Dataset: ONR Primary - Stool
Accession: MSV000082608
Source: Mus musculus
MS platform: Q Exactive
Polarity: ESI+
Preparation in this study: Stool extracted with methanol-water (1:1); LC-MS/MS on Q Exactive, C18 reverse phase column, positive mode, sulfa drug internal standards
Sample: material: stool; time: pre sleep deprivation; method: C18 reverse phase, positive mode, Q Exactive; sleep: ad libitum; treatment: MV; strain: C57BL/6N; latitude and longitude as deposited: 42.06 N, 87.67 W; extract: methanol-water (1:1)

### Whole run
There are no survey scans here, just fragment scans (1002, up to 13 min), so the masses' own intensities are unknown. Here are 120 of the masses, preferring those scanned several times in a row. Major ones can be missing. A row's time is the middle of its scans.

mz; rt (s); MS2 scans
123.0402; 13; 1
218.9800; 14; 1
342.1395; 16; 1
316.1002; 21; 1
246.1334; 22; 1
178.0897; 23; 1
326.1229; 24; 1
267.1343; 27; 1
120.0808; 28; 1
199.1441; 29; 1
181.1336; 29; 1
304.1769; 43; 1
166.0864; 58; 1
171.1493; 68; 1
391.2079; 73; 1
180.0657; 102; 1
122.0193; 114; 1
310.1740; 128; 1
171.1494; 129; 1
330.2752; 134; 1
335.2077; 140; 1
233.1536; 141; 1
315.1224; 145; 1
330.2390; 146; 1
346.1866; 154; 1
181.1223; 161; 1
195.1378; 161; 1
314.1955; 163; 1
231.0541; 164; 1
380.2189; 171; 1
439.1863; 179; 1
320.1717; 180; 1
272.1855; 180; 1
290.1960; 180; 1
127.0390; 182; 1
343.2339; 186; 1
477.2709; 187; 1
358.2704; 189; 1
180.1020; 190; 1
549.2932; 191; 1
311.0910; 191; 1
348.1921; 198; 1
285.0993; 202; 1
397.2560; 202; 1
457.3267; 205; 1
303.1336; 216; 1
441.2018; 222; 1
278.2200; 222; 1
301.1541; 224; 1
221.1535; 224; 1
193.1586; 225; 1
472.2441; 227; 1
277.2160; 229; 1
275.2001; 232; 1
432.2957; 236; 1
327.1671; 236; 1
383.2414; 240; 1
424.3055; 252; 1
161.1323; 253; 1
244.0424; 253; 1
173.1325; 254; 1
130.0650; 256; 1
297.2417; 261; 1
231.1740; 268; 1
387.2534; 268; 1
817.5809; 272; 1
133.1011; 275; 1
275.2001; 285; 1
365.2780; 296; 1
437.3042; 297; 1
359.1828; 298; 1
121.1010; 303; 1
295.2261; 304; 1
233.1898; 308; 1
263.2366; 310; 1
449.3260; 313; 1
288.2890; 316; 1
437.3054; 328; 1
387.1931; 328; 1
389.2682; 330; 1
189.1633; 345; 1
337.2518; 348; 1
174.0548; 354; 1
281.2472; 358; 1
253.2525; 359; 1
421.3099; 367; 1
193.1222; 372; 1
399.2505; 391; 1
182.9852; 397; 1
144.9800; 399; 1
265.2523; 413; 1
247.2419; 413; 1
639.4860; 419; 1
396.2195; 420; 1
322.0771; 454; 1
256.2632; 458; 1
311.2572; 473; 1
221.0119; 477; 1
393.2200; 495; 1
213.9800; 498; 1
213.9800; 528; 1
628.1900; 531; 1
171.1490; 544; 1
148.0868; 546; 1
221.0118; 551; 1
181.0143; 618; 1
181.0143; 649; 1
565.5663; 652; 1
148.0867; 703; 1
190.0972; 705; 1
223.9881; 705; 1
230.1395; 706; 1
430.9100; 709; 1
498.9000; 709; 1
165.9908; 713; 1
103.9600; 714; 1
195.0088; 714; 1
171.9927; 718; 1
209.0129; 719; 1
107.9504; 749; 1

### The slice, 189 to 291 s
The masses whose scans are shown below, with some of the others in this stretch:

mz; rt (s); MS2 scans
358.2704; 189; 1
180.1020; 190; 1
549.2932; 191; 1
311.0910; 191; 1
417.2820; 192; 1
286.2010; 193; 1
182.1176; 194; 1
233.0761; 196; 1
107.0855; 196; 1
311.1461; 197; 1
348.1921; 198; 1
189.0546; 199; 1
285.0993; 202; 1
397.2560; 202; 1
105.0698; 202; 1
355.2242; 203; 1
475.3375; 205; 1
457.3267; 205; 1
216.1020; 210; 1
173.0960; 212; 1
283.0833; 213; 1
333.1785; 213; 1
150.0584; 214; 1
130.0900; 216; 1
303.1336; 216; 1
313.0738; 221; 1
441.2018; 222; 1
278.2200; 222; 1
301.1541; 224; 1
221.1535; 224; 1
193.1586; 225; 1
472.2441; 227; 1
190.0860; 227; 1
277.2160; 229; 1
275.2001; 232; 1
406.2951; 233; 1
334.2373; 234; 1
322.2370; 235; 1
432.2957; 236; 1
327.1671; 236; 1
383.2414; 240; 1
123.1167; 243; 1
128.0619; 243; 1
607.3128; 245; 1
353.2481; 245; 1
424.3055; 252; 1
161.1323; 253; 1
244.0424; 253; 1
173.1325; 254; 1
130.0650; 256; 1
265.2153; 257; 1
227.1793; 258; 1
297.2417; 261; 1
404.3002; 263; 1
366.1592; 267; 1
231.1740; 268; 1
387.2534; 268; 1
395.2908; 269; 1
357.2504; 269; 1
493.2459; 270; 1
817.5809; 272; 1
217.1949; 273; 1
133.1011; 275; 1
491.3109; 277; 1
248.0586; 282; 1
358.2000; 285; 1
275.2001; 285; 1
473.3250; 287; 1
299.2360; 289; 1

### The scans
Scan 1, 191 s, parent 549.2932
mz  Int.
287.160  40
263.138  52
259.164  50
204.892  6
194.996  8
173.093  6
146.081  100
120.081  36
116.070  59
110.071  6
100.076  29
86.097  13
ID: The ion is C27H41N4O8+.
Peak formulas, by exact mass: 287.160 = C13H23N2O5+; 263.138 = C14H19N2O3+; 259.164 = C12H23N2O4+; 173.093 = C7H13N2O3+; 146.081 = C6H12NO3+; 120.081 = C8H10N+; 116.070 = C5H10NO2+; 110.071 = C5H8N3+; 100.076 = C5H10NO+; 86.097 = C5H12N+

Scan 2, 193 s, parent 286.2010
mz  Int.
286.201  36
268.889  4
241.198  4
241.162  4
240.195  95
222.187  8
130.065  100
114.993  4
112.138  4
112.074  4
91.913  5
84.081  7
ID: The ion is C15H28NO4+. Likely class: Carboxylic acids and derivatives.
Peak formulas, by exact mass: 286.201 = precursor; 240.195 = C14H26NO2+ (loss of CH2O2); 130.065 = C9H8N+; 84.081 = C5H10N+

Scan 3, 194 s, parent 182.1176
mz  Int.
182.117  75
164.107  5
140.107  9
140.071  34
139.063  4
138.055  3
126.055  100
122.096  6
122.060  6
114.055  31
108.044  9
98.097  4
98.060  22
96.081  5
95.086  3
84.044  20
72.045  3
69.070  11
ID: The ion is C10H16NO2+.
Peak formulas, by exact mass: 182.117 = precursor; 164.107 = C10H14NO+ (loss of H2O); 140.107 = C8H14NO+ (loss of C2H2O); 140.071 = C7H10NO2+ (loss of C3H6); 126.055 = C6H8NO2+ (loss of C4H8); 122.096 = C8H12N+ (loss of C2H4O2); 122.060 = C7H8NO+ (loss of C3H8O); 114.055 = C5H8NO2+ (loss of C5H8); 108.044 = C6H6NO+ (loss of C4H10O); 98.097 = C6H12N+ (loss of C4H4O2); 98.060 = C5H8NO+ (loss of C5H8O); 96.081 = C6H10N+ (loss of C4H6O2); 84.044 = C4H6NO+ (loss of C6H10O); 69.070 = C5H9+

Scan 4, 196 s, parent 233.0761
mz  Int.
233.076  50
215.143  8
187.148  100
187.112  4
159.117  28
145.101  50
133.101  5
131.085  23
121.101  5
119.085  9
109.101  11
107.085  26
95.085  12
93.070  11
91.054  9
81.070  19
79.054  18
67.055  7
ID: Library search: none. Formula: undetermined. Fragments with one fitting formula: 145.101 C11H13+, 131.085 C10H11+, 107.085 C8H11+, 93.070 C7H9+, 91.054 C7H7+, 81.070 C6H9+, 79.054 C6H7+, 67.055 C5H7+.

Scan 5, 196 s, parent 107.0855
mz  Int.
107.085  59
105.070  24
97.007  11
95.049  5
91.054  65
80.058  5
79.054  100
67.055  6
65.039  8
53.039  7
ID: The ion is C8H11+.
Peak formulas, by exact mass: 107.085 = precursor; 91.054 = C7H7+ (loss of CH4); 79.054 = C6H7+ (loss of C2H4); 67.055 = C5H7+ (loss of C3H4); 65.039 = C5H5+ (loss of C3H6); 53.039 = C4H5+ (loss of C4H6)

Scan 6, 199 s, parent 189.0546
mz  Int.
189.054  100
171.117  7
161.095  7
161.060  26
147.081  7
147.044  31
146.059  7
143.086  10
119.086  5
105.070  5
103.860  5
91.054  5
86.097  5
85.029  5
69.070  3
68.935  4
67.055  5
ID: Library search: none. Formula: undetermined. Precursor loses CO to 161.060, C2H2O to 147.044. Fragments with one fitting formula: 91.054 C7H7+, 67.055 C5H7+. Commonly read as 91.054 (benzyl or tropylium), though other structures fit.

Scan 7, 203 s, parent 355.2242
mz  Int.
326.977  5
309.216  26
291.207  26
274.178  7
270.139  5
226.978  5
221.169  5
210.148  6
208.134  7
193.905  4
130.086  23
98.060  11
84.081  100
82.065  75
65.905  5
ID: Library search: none. Formula: undetermined. Fragments with one fitting formula: 130.086 C6H12NO2+, 98.060 C5H8NO+, 84.081 C5H10N+, 82.065 C5H8N+. Commonly read as 84.081 (lysine or pipecolate immonium), though other structures fit.

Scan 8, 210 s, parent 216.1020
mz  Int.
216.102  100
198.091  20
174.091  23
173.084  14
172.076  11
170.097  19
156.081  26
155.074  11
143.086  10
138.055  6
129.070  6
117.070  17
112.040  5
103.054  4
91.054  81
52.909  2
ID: The ion is C13H14NO2+.
Peak formulas, by exact mass: 216.102 = precursor; 198.091 = C13H12NO+ (loss of H2O); 174.091 = C11H12NO+ (loss of C2H2O); 173.084 = C11H11NO+•; 172.076 = C11H10NO+ (loss of C2H4O); 170.097 = C12H12N+ (loss of CH2O2); 156.081 = C11H10N+ (loss of C2H4O2); 155.074 = C11H9N+•; 143.086 = C11H11+ (loss of C2H3NO2); 138.055 = C7H8NO2+ (loss of C6H6); 129.070 = C10H9+ (loss of C3H5NO2); 117.070 = C9H9+ (loss of C4H5NO2); 112.040 = C5H6NO2+; 103.054 = C8H7+; 91.054 = C7H7+

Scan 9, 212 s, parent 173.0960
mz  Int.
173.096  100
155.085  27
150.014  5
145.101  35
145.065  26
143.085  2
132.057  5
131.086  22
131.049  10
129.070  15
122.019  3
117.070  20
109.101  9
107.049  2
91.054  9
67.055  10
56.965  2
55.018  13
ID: The ion is C12H13O+.
Peak formulas, by exact mass: 173.096 = precursor; 155.085 = C12H11+ (loss of H2O); 145.101 = C11H13+ (loss of CO); 145.065 = C10H9O+ (loss of C2H4); 143.085 = C11H11+ (loss of CH2O); 132.057 = C9H8O+•; 131.086 = C10H11+ (loss of C2H2O); 131.049 = C9H7O+ (loss of C3H6); 129.070 = C10H9+ (loss of C2H4O); 117.070 = C9H9+ (loss of C3H4O); 107.049 = C7H7O+ (loss of C5H6); 91.054 = C7H7+ (loss of C5H6O); 67.055 = C5H7+; 55.018 = C3H3O+

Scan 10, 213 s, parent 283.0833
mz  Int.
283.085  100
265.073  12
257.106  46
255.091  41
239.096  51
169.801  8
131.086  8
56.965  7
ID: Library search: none. Formula: undetermined. Precursor loses H2O to 265.073. Fragments with one fitting formula: 131.086 C10H11+.

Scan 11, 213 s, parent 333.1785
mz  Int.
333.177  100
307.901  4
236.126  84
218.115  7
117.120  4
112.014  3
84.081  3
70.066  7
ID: Likely formula C16H26N2O4 ([M+Na]+, ion C16H26N2NaO4+).
Peak formulas, by exact mass: 333.177 = precursor; 236.126 = C11H19NNaO3+ (loss of C5H7NO); 218.115 = C11H17NNaO2+; 84.081 = C5H10N+; 70.066 = C4H8N+

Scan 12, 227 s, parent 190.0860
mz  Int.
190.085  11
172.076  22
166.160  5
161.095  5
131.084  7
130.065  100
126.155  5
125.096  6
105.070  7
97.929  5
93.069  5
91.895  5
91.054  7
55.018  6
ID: Likely formula C11H11NO2 ([M+H]+, ion C11H12NO2+).
Peak formulas, by exact mass: 190.085 = precursor; 172.076 = C11H10NO+ (loss of H2O); 130.065 = C9H8N+ (loss of C2H4O2); 105.070 = C8H9+ (loss of C3H3NO2); 93.069 = C7H9+ (loss of C4H3NO2); 91.054 = C7H7+ (loss of C4H5NO2); 55.018 = C3H3O+
Ranked candidates for C11H11NO2 [M+H]+: Indole-3-propionic acid, O=C(O)CCc1c[nH]c2ccccc12, p=33%; none of these, p=67%

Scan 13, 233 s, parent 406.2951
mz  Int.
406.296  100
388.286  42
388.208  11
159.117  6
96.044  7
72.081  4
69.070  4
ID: The ion is C24H40NO4+.
Peak formulas, by exact mass: 406.296 = precursor; 388.286 = C24H38NO3+ (loss of H2O); 159.117 = C12H15+; 96.044 = C5H6NO+; 72.081 = C4H10N+; 69.070 = C5H9+

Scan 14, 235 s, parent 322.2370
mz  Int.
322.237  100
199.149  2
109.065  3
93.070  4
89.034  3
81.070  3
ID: The ion is C19H32NO3+.
Peak formulas, by exact mass: 322.237 = precursor; 109.065 = C7H9O+; 93.070 = C7H9+; 81.070 = C6H9+

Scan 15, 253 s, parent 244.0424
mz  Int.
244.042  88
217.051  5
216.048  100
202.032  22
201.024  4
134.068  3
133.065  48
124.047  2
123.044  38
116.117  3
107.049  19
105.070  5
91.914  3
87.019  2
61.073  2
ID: Best ion formula, uncertain: C13H10NO2S+.
Peak formulas, by exact mass: 244.042 = precursor; 216.048 = C12H10NOS+ (loss of CO); 202.032 = C11H8NOS+ (loss of C2H2O); 123.044 = C7H7O2+; 107.049 = C7H7O+

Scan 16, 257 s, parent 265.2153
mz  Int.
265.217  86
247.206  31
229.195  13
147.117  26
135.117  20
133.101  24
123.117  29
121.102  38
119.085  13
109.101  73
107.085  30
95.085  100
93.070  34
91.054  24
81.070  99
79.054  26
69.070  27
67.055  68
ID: The ion is C17H29O2+. Likely class: Fatty Acyls.
Peak formulas, by exact mass: 265.217 = precursor; 247.206 = C17H27O+ (loss of H2O); 229.195 = C17H25+ (loss of 2 H2O); 147.117 = C11H15+; 135.117 = C10H15+; 133.101 = C10H13+; 123.117 = C9H15+; 121.102 = C9H13+; 119.085 = C9H11+; 109.101 = C8H13+; 107.085 = C8H11+; 95.085 = C7H11+; 93.070 = C7H9+; 91.054 = C7H7+; 81.070 = C6H9+; 79.054 = C6H7+; 69.070 = C5H9+; 67.055 = C5H7+

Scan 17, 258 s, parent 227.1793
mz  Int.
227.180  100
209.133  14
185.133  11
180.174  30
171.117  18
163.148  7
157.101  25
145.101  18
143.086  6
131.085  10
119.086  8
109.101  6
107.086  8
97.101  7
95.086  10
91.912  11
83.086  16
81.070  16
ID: Best ion formula, uncertain: C17H23+.
Peak formulas, by exact mass: 227.180 = precursor; 185.133 = C14H17+ (loss of C3H6); 171.117 = C13H15+ (loss of C4H8); 163.148 = C12H19+ (loss of C5H4); 157.101 = C12H13+ (loss of C5H10); 145.101 = C11H13+ (loss of C6H10); 143.086 = C11H11+ (loss of C6H12); 131.085 = C10H11+ (loss of C7H12); 119.086 = C9H11+; 109.101 = C8H13+; 107.086 = C8H11+; 97.101 = C7H13+; 95.086 = C7H11+; 83.086 = C6H11+; 81.070 = C6H9+

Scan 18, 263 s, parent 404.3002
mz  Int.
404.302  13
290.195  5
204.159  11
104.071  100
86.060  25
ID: Best ion formula, uncertain: C21H42NO6+. Another ion of the same compound would help confirm this.
Peak formulas, by exact mass: 404.302 = precursor; 290.195 = C14H28NO5+; 204.159 = C10H22NO3+

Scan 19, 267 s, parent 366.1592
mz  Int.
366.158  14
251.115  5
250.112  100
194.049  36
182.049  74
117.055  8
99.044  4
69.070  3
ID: Likely formula C16H23N5O3S ([M+H]+, ion C16H24N5O3S+). Likely class: Purine nucleosides.
Peak formulas, by exact mass: 366.158 = precursor; 250.112 = C11H16N5S+; 194.049 = C7H8N5S+; 182.049 = C6H8N5S+; 117.055 = C5H9O3+
Ranked candidates for C16H23N5O3S [M+H]+: CSc1nc(NCC=C(C)C)c2ncn(C3CC(O)C(CO)O3)c2n1 (in silico), p=19%; none of these, p=81%

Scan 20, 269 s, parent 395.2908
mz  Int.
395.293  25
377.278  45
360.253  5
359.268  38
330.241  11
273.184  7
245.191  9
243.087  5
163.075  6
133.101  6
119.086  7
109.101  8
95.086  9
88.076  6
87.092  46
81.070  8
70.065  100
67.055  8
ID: Likely formula C22H38N2O4 ([M+H]+, ion C22H39N2O4+).
Peak formulas, by exact mass: 395.293 = precursor; 377.278 = C22H37N2O3+ (loss of H2O); 360.253 = C22H34NO3+ (loss of H2O + NH3); 359.268 = C22H35N2O2+ (loss of 2 H2O); 245.191 = C17H25O+; 163.075 = C10H11O2+; 133.101 = C10H13+; 119.086 = C9H11+; 109.101 = C8H13+; 95.086 = C7H11+; 88.076 = C4H10NO+; 87.092 = C4H11N2+; 81.070 = C6H9+; 70.065 = C4H8N+; 67.055 = C5H7+

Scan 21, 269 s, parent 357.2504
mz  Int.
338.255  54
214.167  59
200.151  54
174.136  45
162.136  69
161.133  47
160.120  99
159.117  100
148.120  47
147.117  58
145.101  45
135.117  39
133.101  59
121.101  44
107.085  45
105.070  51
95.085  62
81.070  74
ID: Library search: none. Formula: undetermined. Fragments with one fitting formula: 161.133 C12H17+, 159.117 C12H15+, 147.117 C11H15+, 145.101 C11H13+, 135.117 C10H15+, 133.101 C10H13+, 121.101 C9H13+, 107.085 C8H11+, 105.070 C8H9+, 95.085 C7H11+, 81.070 C6H9+.

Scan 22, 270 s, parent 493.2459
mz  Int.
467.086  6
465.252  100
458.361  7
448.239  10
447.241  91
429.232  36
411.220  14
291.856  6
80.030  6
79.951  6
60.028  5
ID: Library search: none. Ranked ion formulas (unconfirmed): C26H38ClN2O5+ 0.21. Precursor loses CO to 465.252, CH2O2 to 447.241, CH2O2 + H2O to 429.232.

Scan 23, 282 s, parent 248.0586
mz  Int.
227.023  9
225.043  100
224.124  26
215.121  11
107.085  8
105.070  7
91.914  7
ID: Likely siloxane background ion. A better scan would help confirm this.

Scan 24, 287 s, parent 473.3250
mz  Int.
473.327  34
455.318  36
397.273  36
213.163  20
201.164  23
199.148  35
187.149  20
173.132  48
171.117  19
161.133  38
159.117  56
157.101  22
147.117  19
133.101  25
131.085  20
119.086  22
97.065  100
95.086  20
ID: The ion is C29H45O5+.
Peak formulas, by exact mass: 473.327 = precursor; 455.318 = C29H43O4+ (loss of H2O); 397.273 = C26H37O3+ (loss of C3H8O2); 213.163 = C16H21+; 201.164 = C15H21+; 199.148 = C15H19+; 187.149 = C14H19+; 173.132 = C13H17+; 171.117 = C13H15+; 161.133 = C12H17+; 159.117 = C12H15+; 157.101 = C12H13+; 147.117 = C11H15+; 133.101 = C10H13+; 131.085 = C10H11+; 119.086 = C9H11+; 97.065 = C6H9O+; 95.086 = C7H11+

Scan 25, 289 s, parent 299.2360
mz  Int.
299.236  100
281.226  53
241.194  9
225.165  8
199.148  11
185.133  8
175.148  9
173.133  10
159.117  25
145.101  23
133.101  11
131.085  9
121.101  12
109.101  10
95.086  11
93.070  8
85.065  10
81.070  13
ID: The ion is C21H31O+. Likely class: Steroids and steroid derivatives.
Peak formulas, by exact mass: 299.236 = precursor; 281.226 = C21H29+ (loss of H2O); 241.194 = C18H25+ (loss of C3H6O); 225.165 = C17H21+ (loss of C4H10O); 199.148 = C15H19+; 185.133 = C14H17+; 175.148 = C13H19+; 173.133 = C13H17+; 159.117 = C12H15+; 145.101 = C11H13+; 133.101 = C10H13+; 131.085 = C10H11+; 121.101 = C9H13+; 109.101 = C8H13+; 95.086 = C7H11+; 93.070 = C7H9+; 85.065 = C5H9O+; 81.070 = C6H9+

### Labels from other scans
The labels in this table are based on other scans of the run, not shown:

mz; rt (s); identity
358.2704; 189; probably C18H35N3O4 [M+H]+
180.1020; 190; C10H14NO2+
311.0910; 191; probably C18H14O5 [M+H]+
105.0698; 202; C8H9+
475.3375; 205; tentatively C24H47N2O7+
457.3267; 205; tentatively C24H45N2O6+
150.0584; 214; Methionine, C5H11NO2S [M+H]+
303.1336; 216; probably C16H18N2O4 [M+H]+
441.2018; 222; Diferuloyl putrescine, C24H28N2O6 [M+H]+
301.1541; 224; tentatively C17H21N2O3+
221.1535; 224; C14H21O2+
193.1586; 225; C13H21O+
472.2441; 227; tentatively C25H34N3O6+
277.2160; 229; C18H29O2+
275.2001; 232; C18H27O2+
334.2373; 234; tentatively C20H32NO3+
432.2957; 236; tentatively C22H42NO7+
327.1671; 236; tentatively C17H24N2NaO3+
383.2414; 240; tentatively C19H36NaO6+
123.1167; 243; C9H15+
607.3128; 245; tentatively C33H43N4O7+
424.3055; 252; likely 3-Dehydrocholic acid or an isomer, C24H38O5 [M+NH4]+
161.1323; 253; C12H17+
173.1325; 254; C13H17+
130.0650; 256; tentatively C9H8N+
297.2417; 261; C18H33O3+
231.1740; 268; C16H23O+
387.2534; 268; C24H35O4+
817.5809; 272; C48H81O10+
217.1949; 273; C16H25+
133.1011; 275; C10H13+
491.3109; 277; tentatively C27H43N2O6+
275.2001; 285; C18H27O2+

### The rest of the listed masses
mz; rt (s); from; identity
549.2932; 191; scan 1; C27H41N4O8+
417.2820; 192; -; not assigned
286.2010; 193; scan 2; C15H28NO4+
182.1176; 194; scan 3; C10H16NO2+
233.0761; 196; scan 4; not assigned
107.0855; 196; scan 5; C8H11+
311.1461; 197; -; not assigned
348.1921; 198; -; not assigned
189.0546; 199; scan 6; not assigned
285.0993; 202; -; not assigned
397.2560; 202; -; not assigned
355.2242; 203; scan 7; not assigned
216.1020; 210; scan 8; C13H14NO2+
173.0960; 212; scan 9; C12H13O+
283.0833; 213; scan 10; not assigned
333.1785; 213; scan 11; probably C16H26N2O4 [M+Na]+
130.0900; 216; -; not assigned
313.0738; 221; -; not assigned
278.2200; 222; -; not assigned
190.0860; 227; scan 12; probably C11H11NO2 [M+H]+
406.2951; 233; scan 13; C24H40NO4+
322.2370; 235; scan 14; C19H32NO3+
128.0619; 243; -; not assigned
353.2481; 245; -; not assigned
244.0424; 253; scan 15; tentatively C13H10NO2S+
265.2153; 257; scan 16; C17H29O2+
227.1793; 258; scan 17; tentatively C17H23+
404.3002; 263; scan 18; tentatively C21H42NO6+
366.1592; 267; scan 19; probably C16H23N5O3S [M+H]+
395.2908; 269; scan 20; probably C22H38N2O4 [M+H]+
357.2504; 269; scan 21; not assigned
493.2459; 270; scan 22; not assigned
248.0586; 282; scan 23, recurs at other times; probably a siloxane background ion (perhaps background, or a peak's tail)
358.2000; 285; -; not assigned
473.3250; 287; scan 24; C29H45O5+
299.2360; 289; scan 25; C21H31O+